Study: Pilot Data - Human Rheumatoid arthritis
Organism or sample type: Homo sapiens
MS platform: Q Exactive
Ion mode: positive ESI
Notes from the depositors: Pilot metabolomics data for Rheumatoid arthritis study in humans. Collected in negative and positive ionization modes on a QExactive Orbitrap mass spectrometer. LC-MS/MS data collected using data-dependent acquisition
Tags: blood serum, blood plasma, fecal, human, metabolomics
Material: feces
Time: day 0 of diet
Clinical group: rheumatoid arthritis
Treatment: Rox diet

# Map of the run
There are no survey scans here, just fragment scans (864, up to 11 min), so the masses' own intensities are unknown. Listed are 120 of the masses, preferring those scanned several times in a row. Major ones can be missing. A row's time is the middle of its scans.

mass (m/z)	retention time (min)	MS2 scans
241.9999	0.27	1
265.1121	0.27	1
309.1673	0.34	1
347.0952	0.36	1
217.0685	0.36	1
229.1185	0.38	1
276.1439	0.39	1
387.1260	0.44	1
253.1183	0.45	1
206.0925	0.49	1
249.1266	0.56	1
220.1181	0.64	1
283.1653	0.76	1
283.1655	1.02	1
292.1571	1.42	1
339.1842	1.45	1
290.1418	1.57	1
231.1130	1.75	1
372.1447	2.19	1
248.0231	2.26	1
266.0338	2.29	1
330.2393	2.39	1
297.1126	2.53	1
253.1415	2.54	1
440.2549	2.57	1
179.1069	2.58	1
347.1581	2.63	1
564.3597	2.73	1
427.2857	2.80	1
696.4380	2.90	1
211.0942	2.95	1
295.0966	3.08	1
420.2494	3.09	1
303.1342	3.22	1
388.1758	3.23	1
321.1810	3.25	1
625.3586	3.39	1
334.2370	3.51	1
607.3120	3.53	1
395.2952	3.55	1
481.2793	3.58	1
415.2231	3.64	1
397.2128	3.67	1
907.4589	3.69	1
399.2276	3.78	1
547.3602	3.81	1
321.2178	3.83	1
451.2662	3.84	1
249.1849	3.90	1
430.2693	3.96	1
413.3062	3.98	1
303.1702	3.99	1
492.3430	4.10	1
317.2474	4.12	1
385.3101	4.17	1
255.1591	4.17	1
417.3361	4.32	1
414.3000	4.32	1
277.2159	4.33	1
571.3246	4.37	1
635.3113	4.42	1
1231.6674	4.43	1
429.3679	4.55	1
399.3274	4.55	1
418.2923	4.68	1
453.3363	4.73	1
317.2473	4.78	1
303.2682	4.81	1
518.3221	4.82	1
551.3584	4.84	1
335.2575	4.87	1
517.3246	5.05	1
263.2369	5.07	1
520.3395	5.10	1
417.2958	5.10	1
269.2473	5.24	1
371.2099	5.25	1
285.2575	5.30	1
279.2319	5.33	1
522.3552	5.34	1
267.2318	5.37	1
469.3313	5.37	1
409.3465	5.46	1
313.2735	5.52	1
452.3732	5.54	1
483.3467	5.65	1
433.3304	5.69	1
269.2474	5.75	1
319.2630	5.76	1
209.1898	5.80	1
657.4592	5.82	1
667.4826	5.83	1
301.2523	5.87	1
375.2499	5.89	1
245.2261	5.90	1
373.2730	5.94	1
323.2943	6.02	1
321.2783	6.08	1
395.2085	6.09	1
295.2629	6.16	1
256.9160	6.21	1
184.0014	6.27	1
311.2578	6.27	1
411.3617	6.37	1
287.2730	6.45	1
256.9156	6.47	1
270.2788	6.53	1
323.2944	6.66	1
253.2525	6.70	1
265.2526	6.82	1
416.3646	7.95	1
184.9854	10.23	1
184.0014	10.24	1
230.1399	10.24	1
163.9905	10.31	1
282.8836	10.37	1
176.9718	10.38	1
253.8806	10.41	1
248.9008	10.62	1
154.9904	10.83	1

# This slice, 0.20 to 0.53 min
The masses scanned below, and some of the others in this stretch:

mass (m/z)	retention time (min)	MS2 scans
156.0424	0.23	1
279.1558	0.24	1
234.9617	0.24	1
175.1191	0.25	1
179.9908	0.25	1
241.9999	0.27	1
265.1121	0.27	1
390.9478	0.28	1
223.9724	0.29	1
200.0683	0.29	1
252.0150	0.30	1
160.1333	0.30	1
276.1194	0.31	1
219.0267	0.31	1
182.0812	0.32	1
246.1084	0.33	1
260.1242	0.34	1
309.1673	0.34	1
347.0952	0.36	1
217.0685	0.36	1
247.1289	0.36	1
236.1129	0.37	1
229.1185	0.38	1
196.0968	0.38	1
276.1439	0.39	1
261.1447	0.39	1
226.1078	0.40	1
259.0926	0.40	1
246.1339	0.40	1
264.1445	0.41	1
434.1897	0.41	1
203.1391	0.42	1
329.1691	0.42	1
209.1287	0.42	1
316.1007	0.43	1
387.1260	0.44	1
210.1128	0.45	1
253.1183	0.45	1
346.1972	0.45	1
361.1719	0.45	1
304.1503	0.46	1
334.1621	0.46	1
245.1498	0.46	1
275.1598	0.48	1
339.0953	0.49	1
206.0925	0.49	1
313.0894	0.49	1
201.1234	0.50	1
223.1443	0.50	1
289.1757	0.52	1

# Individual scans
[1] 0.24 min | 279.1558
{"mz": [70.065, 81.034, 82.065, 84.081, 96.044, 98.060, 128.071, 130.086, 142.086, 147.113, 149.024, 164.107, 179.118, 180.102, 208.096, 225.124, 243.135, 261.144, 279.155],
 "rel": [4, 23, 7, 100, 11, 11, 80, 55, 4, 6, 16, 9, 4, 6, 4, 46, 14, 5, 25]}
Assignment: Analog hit: fructosyl-lysine | NC(CCCCNCC(=O)C(O)C(O)C(O)CO)C(=O)O | [M+H]+ | delta -30.0106 | -CH2O. Formula C11H22N2O6, [M+H]+. The link is tentative.
Assigned peaks: m/z 70.065 C4H8N+; m/z 81.034 C5H5O+; m/z 82.065 C5H8N+; m/z 84.081 C5H10N+; m/z 96.044 C5H6NO+; m/z 98.060 C5H8NO+; m/z 128.071 C6H10NO2+; m/z 130.086 C6H12NO2+; m/z 142.086 C7H12NO2+; m/z 147.113 C6H15N2O2+; m/z 164.107 C10H14NO+; m/z 179.118 C10H15N2O+; m/z 180.102 C10H14NO2+; m/z 225.124 C11H17N2O3+; m/z 243.135 C11H19N2O4+; m/z 261.144 C11H21N2O5+; m/z 279.155 C11H23N2O6+ (precursor)

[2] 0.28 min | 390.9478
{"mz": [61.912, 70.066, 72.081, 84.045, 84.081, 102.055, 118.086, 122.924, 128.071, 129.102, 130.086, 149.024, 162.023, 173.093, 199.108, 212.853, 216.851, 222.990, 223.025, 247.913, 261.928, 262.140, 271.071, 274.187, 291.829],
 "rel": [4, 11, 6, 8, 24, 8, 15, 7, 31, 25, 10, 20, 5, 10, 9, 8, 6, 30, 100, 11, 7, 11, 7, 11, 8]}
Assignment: Low-mass fragments fit 173.093 C7H13N2O3+, 130.086 C6H12NO2+, 129.102 C6H13N2O+, 128.071 C6H10NO2+, 118.086 C5H12NO2+, 102.055 C4H8NO2+, 84.081 C5H10N+, 84.045 C4H6NO+, 72.081 C4H10N+, 70.066 C4H8N+. Possible markers: 84.081 (lysine or pipecolate immonium). No formula scored well. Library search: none.

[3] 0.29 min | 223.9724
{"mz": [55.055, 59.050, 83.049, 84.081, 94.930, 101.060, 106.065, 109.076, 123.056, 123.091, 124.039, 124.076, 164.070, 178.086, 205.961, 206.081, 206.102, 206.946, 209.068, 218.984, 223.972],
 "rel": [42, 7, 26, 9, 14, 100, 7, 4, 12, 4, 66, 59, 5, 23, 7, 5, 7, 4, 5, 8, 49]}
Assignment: Losses from the precursor: C5H7NO3 to 94.930. No formula scored well. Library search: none.

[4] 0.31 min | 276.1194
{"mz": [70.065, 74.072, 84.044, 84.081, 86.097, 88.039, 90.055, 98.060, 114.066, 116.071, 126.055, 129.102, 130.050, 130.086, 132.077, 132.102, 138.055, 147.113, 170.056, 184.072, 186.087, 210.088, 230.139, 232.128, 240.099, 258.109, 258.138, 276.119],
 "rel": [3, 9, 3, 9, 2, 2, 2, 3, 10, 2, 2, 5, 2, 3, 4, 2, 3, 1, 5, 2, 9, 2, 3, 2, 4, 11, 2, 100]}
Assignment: Best ion formula, uncertain: C10H18N3O6+. Confidence 0.81. Likely class: Carboxylic acids and derivatives.
Assigned peaks: m/z 70.065 C4H8N+; m/z 84.044 C4H6NO+; m/z 84.081 C5H10N+; m/z 86.097 C5H12N+; m/z 88.039 C3H6NO2+; m/z 90.055 C3H8NO2+; m/z 98.060 C5H8NO+; m/z 114.066 C4H8N3O+; m/z 126.055 C6H8NO2+; m/z 129.102 C6H13N2O+; m/z 130.050 C5H8NO3+; m/z 130.086 C6H12NO2+; m/z 132.077 C4H10N3O2+; m/z 132.102 C6H14NO2+; m/z 138.055 C7H8NO2+; m/z 147.113 C6H15N2O2+; m/z 170.056 C6H8N3O3+; m/z 186.087 C7H12N3O3+; m/z 210.088 C9H12N3O3+; m/z 240.099 C10H14N3O4+; m/z 258.109 C10H16N3O5+; m/z 276.119 C10H18N3O6+ (precursor)

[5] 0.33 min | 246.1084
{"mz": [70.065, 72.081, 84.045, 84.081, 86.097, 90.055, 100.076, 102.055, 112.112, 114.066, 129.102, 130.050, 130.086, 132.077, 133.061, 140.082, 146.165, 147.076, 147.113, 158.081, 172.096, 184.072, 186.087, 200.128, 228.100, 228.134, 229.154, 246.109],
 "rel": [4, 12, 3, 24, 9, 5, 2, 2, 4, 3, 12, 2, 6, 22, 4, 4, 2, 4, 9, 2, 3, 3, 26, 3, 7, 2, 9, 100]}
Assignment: Ion formula C9H16N3O5+; adduct and structure open. Confidence 0.97.
Assigned peaks: m/z 70.065 C4H8N+; m/z 72.081 C4H10N+; m/z 84.045 C4H6NO+; m/z 84.081 C5H10N+; m/z 86.097 C5H12N+; m/z 90.055 C3H8NO2+; m/z 100.076 C5H10NO+; m/z 102.055 C4H8NO2+; m/z 112.112 C7H14N+; m/z 114.066 C4H8N3O+; m/z 129.102 C6H13N2O+; m/z 130.050 C5H8NO3+; m/z 130.086 C6H12NO2+; m/z 132.077 C4H10N3O2+; m/z 133.061 C4H9N2O3+; m/z 140.082 C6H10N3O+; m/z 147.076 C5H11N2O3+; m/z 147.113 C6H15N2O2+; m/z 158.081 C7H12NO3+; m/z 172.096 C8H14NO3+; m/z 186.087 C7H12N3O3+; m/z 246.109 C9H16N3O5+ (precursor)

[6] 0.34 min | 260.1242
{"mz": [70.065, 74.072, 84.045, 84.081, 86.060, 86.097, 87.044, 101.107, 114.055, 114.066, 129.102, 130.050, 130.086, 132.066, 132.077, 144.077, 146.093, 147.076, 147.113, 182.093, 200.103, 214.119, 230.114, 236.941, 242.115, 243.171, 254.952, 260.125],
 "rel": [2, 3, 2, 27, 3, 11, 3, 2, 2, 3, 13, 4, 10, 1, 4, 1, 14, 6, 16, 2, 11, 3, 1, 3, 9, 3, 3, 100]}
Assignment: C10H18N3O5+; most likely C10H17N3O5 as [M+H]+. No structure assigned. Confidence 0.93. Likely class: Carboxylic acids and derivatives.
Assigned peaks: m/z 70.065 C4H8N+; m/z 84.045 C4H6NO+; m/z 84.081 C5H10N+; m/z 86.060 C4H8NO+; m/z 86.097 C5H12N+; m/z 87.044 C4H7O2+; m/z 101.107 C5H13N2+; m/z 114.055 C5H8NO2+; m/z 114.066 C4H8N3O+; m/z 129.102 C6H13N2O+; m/z 130.050 C5H8NO3+; m/z 130.086 C6H12NO2+; m/z 132.066 C5H10NO3+; m/z 132.077 C4H10N3O2+; m/z 144.077 C5H10N3O2+; m/z 146.093 C5H12N3O2+; m/z 147.076 C5H11N2O3+; m/z 147.113 C6H15N2O2+; m/z 182.093 C8H12N3O2+; m/z 200.103 C8H14N3O3+; m/z 214.119 C9H16N3O3+; m/z 230.114 C9H16N3O4+; m/z 242.115 C10H16N3O4+; m/z 260.125 C10H18N3O5+ (precursor)

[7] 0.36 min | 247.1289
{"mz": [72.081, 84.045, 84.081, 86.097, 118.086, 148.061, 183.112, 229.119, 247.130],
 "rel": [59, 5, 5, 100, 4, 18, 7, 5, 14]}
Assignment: [M+H]+ of C10H18N2O5; probably Val-Glu, CC(C)C(N)C(=O)NC(CCC(=O)O)C(=O)O or a near isomer. Confidence 0.72. Likely class: Carboxylic acids and derivatives.
Assigned peaks: m/z 72.081 C4H10N+; m/z 84.045 C4H6NO+; m/z 84.081 C5H10N+; m/z 86.097 C5H12N+; m/z 118.086 C5H12NO2+; m/z 148.061 C5H10NO4+; m/z 183.112 C9H15N2O2+; m/z 229.119 C10H17N2O4+; m/z 247.130 C10H19N2O5+ (precursor)

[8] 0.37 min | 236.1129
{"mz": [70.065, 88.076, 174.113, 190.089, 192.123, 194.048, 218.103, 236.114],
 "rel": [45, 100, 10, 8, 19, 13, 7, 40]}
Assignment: Ion formula C9H18NO6+; adduct and structure open. Confidence 0.97.
Assigned peaks: m/z 70.065 C4H8N+; m/z 88.076 C4H10NO+; m/z 174.113 C8H16NO3+; m/z 192.123 C8H18NO4+; m/z 218.103 C9H16NO5+; m/z 236.114 C9H18NO6+ (precursor)

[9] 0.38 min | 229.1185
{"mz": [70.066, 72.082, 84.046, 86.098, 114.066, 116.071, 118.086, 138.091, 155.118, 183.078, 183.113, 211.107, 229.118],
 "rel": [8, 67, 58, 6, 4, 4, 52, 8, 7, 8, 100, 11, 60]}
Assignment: Comes out with scan 7, and together they fit one molecule, C10H18N2O5, as [M+H]+ there and [M+H-H2O]+ here. The ion is then C10H17N2O4+.
Assigned peaks: m/z 116.071 C5H10NO2+; m/z 118.086 C5H12NO2+; m/z 138.091 C8H12NO+; m/z 155.118 C8H15N2O+; m/z 183.113 C9H15N2O2+; m/z 211.107 C10H15N2O3+; m/z 229.118 C10H17N2O4+ (precursor)
Ranked candidates for C10H16N2O4 [M+H]+: Pyroglutamylvaline, CC(C)C(NC(=O)C1CCC(=O)N1)C(=O)O, p=0.29; 3-(3,6-dioxo-5-propan-2-ylpiperazin-2-yl)propanoic acid, CC(C)C1NC(=O)C(CCC(=O)O)NC1=O, p=0.07; not listed, p=0.64

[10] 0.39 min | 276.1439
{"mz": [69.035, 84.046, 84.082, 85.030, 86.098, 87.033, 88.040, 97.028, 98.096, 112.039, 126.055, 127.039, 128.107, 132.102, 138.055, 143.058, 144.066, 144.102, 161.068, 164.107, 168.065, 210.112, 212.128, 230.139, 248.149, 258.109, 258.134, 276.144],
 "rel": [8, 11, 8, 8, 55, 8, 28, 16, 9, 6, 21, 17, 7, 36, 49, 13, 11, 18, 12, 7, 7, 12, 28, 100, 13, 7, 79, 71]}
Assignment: Ion formula C12H22NO6+; adduct and structure open. Confidence 1.00. Likely class: Carboxylic acids and derivatives.
Assigned peaks: m/z 97.028 C5H5O2+; m/z 98.096 C6H12N+; m/z 112.039 C5H6NO2+; m/z 126.055 C6H8NO2+; m/z 127.039 C6H7O3+; m/z 128.107 C7H14NO+; m/z 132.102 C6H14NO2+; m/z 138.055 C7H8NO2+; m/z 144.066 C6H10NO3+; m/z 144.102 C7H14NO2+; m/z 164.107 C10H14NO+; m/z 210.112 C11H16NO3+; m/z 212.128 C11H18NO3+; m/z 230.139 C11H20NO4+; m/z 248.149 C11H22NO5+; m/z 258.134 C12H20NO5+; m/z 276.144 C12H22NO6+ (precursor)
Ranked candidates for C12H23NO7 [M+H-H2O]+: CC(C)CC(NC(C=O)C(O)C(O)C(O)CO)C(=O)O, p=0.25; CC(C)CC(NCC(=O)C(O)C(O)C(O)CO)C(=O)O, p=0.06; not listed, p=0.69

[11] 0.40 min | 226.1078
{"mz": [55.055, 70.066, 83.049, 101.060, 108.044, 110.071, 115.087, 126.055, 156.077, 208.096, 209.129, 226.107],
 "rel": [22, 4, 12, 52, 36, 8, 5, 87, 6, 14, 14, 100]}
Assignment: C11H16NO4+; most likely C11H15NO4 as [M+H]+. No structure assigned. Confidence 0.84.
Assigned peaks: m/z 55.055 C4H7+; m/z 70.066 C4H8N+; m/z 83.049 C5H7O+; m/z 101.060 C5H9O2+; m/z 108.044 C6H6NO+; m/z 126.055 C6H8NO2+; m/z 208.096 C11H14NO3+; m/z 226.107 C11H16NO4+ (precursor)

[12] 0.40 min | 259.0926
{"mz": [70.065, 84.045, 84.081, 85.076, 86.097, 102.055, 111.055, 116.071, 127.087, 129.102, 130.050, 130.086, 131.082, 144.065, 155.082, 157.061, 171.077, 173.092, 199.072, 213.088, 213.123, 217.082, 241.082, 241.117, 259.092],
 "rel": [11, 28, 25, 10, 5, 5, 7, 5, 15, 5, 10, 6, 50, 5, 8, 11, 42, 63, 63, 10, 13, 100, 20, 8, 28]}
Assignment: C10H15N2O6+; most likely C10H14N2O6 as [M+H]+. No structure assigned. Confidence 0.76.
Assigned peaks: m/z 70.065 C4H8N+; m/z 84.045 C4H6NO+; m/z 84.081 C5H10N+; m/z 85.076 C4H9N2+; m/z 86.097 C5H12N+; m/z 102.055 C4H8NO2+; m/z 111.055 C5H7N2O+; m/z 116.071 C5H10NO2+; m/z 127.087 C6H11N2O+; m/z 129.102 C6H13N2O+; m/z 130.050 C5H8NO3+; m/z 130.086 C6H12NO2+; m/z 131.082 C5H11N2O2+; m/z 144.065 C6H10NO3+; m/z 155.082 C7H11N2O2+; m/z 157.061 C6H9N2O3+; m/z 171.077 C7H11N2O3+; m/z 173.092 C7H13N2O3+; m/z 199.072 C8H11N2O4+; m/z 213.088 C9H13N2O4+; m/z 217.082 C8H13N2O5+; m/z 241.082 C10H13N2O5+; m/z 259.092 C10H15N2O6+ (precursor)

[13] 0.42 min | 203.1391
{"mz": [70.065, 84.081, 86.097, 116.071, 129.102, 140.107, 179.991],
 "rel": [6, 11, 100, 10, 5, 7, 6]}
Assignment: C9H19N2O3+; most likely C9H18N2O3 as [M+H]+. No structure assigned. Confidence 0.91. Likely class: Carboxylic acids and derivatives.
Assigned peaks: m/z 70.065 C4H8N+; m/z 84.081 C5H10N+; m/z 86.097 C5H12N+; m/z 116.071 C5H10NO2+; m/z 129.102 C6H13N2O+; m/z 140.107 C8H14NO+
Ranked candidates for C9H18N2O3 [M+H]+: Ala-Ile, CCC(C)C(NC(=O)C(C)N)C(=O)O, p=0.22; Ala-Leu, CC(C)CC(NC(=O)C(C)N)C(=O)O, p=0.04; not listed, p=0.74

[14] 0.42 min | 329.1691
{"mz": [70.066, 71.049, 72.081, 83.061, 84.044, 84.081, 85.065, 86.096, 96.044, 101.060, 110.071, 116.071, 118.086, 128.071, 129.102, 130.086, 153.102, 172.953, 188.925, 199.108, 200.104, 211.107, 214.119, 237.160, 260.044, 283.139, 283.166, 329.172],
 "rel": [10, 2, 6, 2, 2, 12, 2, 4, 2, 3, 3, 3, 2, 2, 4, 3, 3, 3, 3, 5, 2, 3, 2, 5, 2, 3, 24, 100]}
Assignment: Low-mass fragments fit 153.102 C8H13N2O+, 130.086 C6H12NO2+, 129.102 C6H13N2O+, 128.071 C6H10NO2+, 118.086 C5H12NO2+, 116.071 C5H10NO2+, 110.071 C5H8N3+, 101.060 C5H9O2+, 86.096 C5H12N+, 85.065 C5H9O+, 84.081 C5H10N+, 84.044 C4H6NO+, 83.061 C4H7N2+, 72.081 C4H10N+, 71.049 C4H7O+, 70.066 C4H8N+. Possible markers: 86.096 (leucine or isoleucine immonium), 84.081 (lysine or pipecolate immonium), 70.066 (proline immonium). No formula scored well. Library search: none.

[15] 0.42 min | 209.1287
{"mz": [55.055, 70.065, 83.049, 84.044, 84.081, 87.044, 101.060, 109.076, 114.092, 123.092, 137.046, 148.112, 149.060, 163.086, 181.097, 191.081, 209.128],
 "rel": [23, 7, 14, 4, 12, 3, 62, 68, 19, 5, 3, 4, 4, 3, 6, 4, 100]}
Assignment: Ion formula C11H17N2O2+; adduct and structure open. Confidence 0.92.
Assigned peaks: m/z 55.055 C4H7+; m/z 70.065 C4H8N+; m/z 83.049 C5H7O+; m/z 84.044 C4H6NO+; m/z 84.081 C5H10N+; m/z 87.044 C4H7O2+; m/z 101.060 C5H9O2+; m/z 109.076 C6H9N2+; m/z 114.092 C6H12NO+; m/z 123.092 C7H11N2+; m/z 148.112 C10H14N+; m/z 149.060 C9H9O2+; m/z 163.086 C9H11N2O+; m/z 181.097 C9H13N2O2+; m/z 209.128 C11H17N2O2+ (precursor)

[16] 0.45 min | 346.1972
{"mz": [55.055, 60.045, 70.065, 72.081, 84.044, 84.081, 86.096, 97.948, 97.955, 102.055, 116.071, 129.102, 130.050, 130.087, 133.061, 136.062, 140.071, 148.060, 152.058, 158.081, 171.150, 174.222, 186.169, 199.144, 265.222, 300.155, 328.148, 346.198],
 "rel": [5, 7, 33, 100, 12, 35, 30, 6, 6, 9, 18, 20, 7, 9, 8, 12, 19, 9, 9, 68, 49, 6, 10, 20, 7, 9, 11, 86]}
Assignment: C15H28N3O6+; most likely C15H27N3O6 as [M+H]+. No structure assigned. Confidence 0.98.
Assigned peaks: m/z 55.055 C4H7+; m/z 60.045 C2H6NO+; m/z 70.065 C4H8N+; m/z 72.081 C4H10N+; m/z 84.044 C4H6NO+; m/z 84.081 C5H10N+; m/z 86.096 C5H12N+; m/z 102.055 C4H8NO2+; m/z 116.071 C5H10NO2+; m/z 129.102 C6H13N2O+; m/z 130.050 C5H8NO3+; m/z 130.087 C6H12NO2+; m/z 133.061 C4H9N2O3+; m/z 140.071 C7H10NO2+; m/z 148.060 C5H10NO4+; m/z 158.081 C7H12NO3+; m/z 171.150 C9H19N2O+; m/z 199.144 C10H19N2O2+; m/z 300.155 C13H22N3O5+; m/z 346.198 C15H28N3O6+ (precursor)
Ranked candidates for C15H27N3O6 [M+H]+: Val-Val-Glu, CC(C)C(N)C(=O)NC(C(=O)NC(CCC(=O)O)C(=O)O)C(C)C, p=0.13; Val-Glu-Val, CC(C)C(N)C(=O)NC(CCC(=O)O)C(=O)NC(C(=O)O)C(C)C, p=0.03; not listed, p=0.84

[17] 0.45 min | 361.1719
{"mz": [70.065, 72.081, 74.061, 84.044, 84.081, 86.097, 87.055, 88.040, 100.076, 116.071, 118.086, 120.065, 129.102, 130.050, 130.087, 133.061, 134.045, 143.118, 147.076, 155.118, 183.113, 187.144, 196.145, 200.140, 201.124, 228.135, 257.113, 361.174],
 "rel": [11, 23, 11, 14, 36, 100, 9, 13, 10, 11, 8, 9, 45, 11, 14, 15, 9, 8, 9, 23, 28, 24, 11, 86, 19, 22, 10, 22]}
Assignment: C14H25N4O7+; most likely C14H24N4O7 as [M+H]+. No structure assigned. Confidence 0.92.
Assigned peaks: m/z 70.065 C4H8N+; m/z 72.081 C4H10N+; m/z 74.061 C3H8NO+; m/z 84.044 C4H6NO+; m/z 84.081 C5H10N+; m/z 86.097 C5H12N+; m/z 87.055 C3H7N2O+; m/z 88.040 C3H6NO2+; m/z 100.076 C5H10NO+; m/z 116.071 C5H10NO2+; m/z 118.086 C5H12NO2+; m/z 120.065 C4H10NO3+; m/z 129.102 C6H13N2O+; m/z 130.050 C5H8NO3+; m/z 130.087 C6H12NO2+; m/z 133.061 C4H9N2O3+; m/z 134.045 C4H8NO4+; m/z 143.118 C7H15N2O+; m/z 147.076 C5H11N2O3+; m/z 155.118 C8H15N2O+; m/z 183.113 C9H15N2O2+; m/z 187.144 C9H19N2O2+; m/z 196.145 C10H18N3O+; m/z 200.140 C9H18N3O2+; m/z 201.124 C9H17N2O3+; m/z 228.135 C10H18N3O3+; m/z 257.113 C11H17N2O5+; m/z 361.174 C14H25N4O7+ (precursor)

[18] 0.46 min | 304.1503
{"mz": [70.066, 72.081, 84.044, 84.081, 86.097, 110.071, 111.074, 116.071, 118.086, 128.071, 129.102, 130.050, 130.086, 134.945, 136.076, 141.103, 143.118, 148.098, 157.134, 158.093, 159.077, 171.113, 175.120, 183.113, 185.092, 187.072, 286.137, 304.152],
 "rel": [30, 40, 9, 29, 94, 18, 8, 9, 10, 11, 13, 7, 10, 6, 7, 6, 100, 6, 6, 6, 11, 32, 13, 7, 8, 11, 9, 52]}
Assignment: C12H22N3O6+; most likely C12H21N3O6 as [M+H]+. No structure assigned. Confidence 0.95.
Assigned peaks: m/z 70.066 C4H8N+; m/z 72.081 C4H10N+; m/z 84.044 C4H6NO+; m/z 84.081 C5H10N+; m/z 86.097 C5H12N+; m/z 110.071 C5H8N3+; m/z 116.071 C5H10NO2+; m/z 118.086 C5H12NO2+; m/z 128.071 C6H10NO2+; m/z 129.102 C6H13N2O+; m/z 130.050 C5H8NO3+; m/z 130.086 C6H12NO2+; m/z 136.076 C8H10NO+; m/z 141.103 C7H13N2O+; m/z 143.118 C7H15N2O+; m/z 148.098 C6H14NO3+; m/z 157.134 C8H17N2O+; m/z 158.093 C6H12N3O2+; m/z 159.077 C6H11N2O3+; m/z 171.113 C8H15N2O2+; m/z 183.113 C9H15N2O2+; m/z 185.092 C8H13N2O3+; m/z 187.072 C7H11N2O4+; m/z 304.152 C12H22N3O6+ (precursor)
Ranked candidates for C12H21N3O6 [M+H]+: Gly-Ile-Asp, CCC(C)C(NC(=O)CN)C(=O)NC(CC(=O)O)C(=O)O, p=0.09; Gly-Leu-Asp, CC(C)CC(NC(=O)CN)C(=O)NC(CC(=O)O)C(=O)O, p=0.04; not listed, p=0.87

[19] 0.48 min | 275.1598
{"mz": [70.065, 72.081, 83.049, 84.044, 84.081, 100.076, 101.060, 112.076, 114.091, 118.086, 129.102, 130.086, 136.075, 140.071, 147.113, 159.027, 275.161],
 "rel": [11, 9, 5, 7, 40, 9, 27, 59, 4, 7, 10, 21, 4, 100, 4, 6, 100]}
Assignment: C12H23N2O5+; most likely C12H22N2O5 as [M+H]+. No structure assigned. Confidence 0.85. Likely class: Carboxylic acids and derivatives.
Assigned peaks: m/z 70.065 C4H8N+; m/z 72.081 C4H10N+; m/z 83.049 C5H7O+; m/z 84.044 C4H6NO+; m/z 84.081 C5H10N+; m/z 100.076 C5H10NO+; m/z 101.060 C5H9O2+; m/z 112.076 C6H10NO+; m/z 114.091 C6H12NO+; m/z 118.086 C5H12NO2+; m/z 129.102 C6H13N2O+; m/z 130.086 C6H12NO2+; m/z 136.075 C8H10NO+; m/z 140.071 C7H10NO2+; m/z 147.113 C6H15N2O2+; m/z 275.161 C12H23N2O5+ (precursor)
Ranked candidates for C12H22N2O5 [M+H]+: CC(C)C(NCC(=O)NC(C(=O)O)C(C)C)C(=O)O, p=0.19; not listed, p=0.81

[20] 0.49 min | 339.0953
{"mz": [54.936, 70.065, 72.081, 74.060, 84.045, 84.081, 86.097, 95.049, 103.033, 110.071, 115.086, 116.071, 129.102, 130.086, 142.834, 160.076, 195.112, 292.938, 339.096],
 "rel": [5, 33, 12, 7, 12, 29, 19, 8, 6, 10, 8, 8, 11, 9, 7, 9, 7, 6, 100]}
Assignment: Best ion formula, uncertain: C13H20KN2O6+. This ion alone may not settle the call. Confidence 0.84.
Assigned peaks: m/z 70.065 C4H8N+; m/z 72.081 C4H10N+; m/z 74.060 C3H8NO+; m/z 84.045 C4H6NO+; m/z 84.081 C5H10N+; m/z 86.097 C5H12N+; m/z 95.049 C6H7O+; m/z 115.086 C5H11N2O+; m/z 116.071 C5H10NO2+; m/z 129.102 C6H13N2O+; m/z 130.086 C6H12NO2+; m/z 160.076 C10H10NO+; m/z 195.112 C10H15N2O2+; m/z 339.096 C13H20KN2O6+ (precursor)

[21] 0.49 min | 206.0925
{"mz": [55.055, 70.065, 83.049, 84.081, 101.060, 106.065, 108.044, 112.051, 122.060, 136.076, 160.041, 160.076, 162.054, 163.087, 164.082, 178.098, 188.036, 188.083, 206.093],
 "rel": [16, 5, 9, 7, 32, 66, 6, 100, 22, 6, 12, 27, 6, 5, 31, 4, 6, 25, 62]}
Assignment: Ion formula C10H12N3O2+; adduct and structure open. Confidence 0.93.
Assigned peaks: m/z 55.055 C4H7+; m/z 70.065 C4H8N+; m/z 83.049 C5H7O+; m/z 101.060 C5H9O2+; m/z 106.065 C7H8N+; m/z 108.044 C6H6NO+; m/z 112.051 C4H6N3O+; m/z 122.060 C7H8NO+; m/z 136.076 C8H10NO+; m/z 163.087 C9H11N2O+; m/z 164.082 C8H10N3O+; m/z 178.098 C9H12N3O+; m/z 188.083 C10H10N3O+; m/z 206.093 C10H12N3O2+ (precursor)
Ranked candidates for C10H11N3O2 [M+H]+: C#CCCCC(=O)Nc1cc[nH]c(=O)n1 (in silico), p=0.12; not listed, p=0.88

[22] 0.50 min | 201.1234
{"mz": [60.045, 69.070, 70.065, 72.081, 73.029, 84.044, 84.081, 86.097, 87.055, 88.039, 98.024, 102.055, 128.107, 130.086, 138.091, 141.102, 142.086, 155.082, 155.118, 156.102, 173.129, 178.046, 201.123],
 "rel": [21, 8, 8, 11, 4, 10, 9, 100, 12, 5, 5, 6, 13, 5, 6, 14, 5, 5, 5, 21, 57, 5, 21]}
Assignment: Ion formula C9H17N2O3+; adduct and structure open. Confidence 1.00. Likely class: Carboxylic acids and derivatives.
Assigned peaks: m/z 60.045 C2H6NO+; m/z 69.070 C5H9+; m/z 70.065 C4H8N+; m/z 72.081 C4H10N+; m/z 73.029 C3H5O2+; m/z 84.044 C4H6NO+; m/z 84.081 C5H10N+; m/z 86.097 C5H12N+; m/z 87.055 C3H7N2O+; m/z 88.039 C3H6NO2+; m/z 98.024 C4H4NO2+; m/z 102.055 C4H8NO2+; m/z 128.107 C7H14NO+; m/z 130.086 C6H12NO2+; m/z 138.091 C8H12NO+; m/z 141.102 C7H13N2O+; m/z 142.086 C7H12NO2+; m/z 155.082 C7H11N2O2+; m/z 155.118 C8H15N2O+; m/z 156.102 C8H14NO2+; m/z 173.129 C8H17N2O2+; m/z 201.123 C9H17N2O3+ (precursor)

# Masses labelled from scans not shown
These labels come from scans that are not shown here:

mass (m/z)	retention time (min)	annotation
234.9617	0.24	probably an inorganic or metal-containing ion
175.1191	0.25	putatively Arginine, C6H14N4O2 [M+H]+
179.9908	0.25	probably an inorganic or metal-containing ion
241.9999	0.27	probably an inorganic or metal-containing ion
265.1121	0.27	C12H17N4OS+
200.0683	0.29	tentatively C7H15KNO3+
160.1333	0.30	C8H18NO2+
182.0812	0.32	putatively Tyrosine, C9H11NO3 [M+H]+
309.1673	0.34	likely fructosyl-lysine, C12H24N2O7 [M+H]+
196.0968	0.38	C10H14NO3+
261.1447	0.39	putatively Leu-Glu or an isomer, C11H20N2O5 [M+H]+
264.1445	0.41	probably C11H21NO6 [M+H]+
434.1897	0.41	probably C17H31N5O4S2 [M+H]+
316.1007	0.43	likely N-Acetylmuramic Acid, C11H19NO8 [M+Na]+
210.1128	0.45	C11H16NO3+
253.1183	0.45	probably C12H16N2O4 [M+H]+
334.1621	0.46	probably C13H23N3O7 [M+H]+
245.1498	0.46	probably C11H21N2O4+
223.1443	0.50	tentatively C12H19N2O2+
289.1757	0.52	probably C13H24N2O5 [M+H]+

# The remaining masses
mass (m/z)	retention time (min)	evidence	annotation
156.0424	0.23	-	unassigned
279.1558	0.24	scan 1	probably C11H22N2O6 [M+H]+
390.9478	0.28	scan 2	unassigned
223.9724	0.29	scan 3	unassigned
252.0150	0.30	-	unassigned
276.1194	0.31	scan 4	tentatively C10H18N3O6+
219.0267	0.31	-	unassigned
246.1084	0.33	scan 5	C9H16N3O5+
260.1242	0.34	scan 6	probably C10H17N3O5 [M+H]+
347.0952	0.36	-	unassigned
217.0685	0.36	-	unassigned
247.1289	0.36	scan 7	likely Val-Glu or an isomer, C10H18N2O5 [M+H]+
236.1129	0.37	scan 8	C9H18NO6+
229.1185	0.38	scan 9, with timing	probably [M+H-H2O]+ of the molecule that gives 247.1289 (likely Val-Glu or an isomer)
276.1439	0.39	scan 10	C12H22NO6+
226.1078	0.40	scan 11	probably C11H15NO4 [M+H]+
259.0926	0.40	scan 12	probably C10H14N2O6 [M+H]+
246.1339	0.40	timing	probably [M+H-H2O]+ of the molecule that gives 264.1445 (C11H21NO6)
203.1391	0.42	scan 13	probably C9H18N2O3 [M+H]+
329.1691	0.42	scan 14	unassigned
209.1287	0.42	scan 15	C11H17N2O2+
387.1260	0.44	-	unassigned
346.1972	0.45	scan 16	probably C15H27N3O6 [M+H]+
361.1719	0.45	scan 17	probably C14H24N4O7 [M+H]+
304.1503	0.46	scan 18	probably C12H21N3O6 [M+H]+
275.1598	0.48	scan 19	probably C12H22N2O5 [M+H]+
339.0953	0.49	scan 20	tentatively C13H20KN2O6+
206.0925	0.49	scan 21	C10H12N3O2+
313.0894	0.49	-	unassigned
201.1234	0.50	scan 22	C9H17N2O3+

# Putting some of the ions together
- At 0.36 min, 2 masses probably come from one molecule, likely Val-Glu or an isomer (C10H18N2O5): 247.1289 [M+H]+ and 229.1185 [M+H-H2O]+.
- At 0.41 min, 2 masses probably come from one molecule, C11H21NO6: 264.1445 [M+H]+ and 246.1339 [M+H-H2O]+.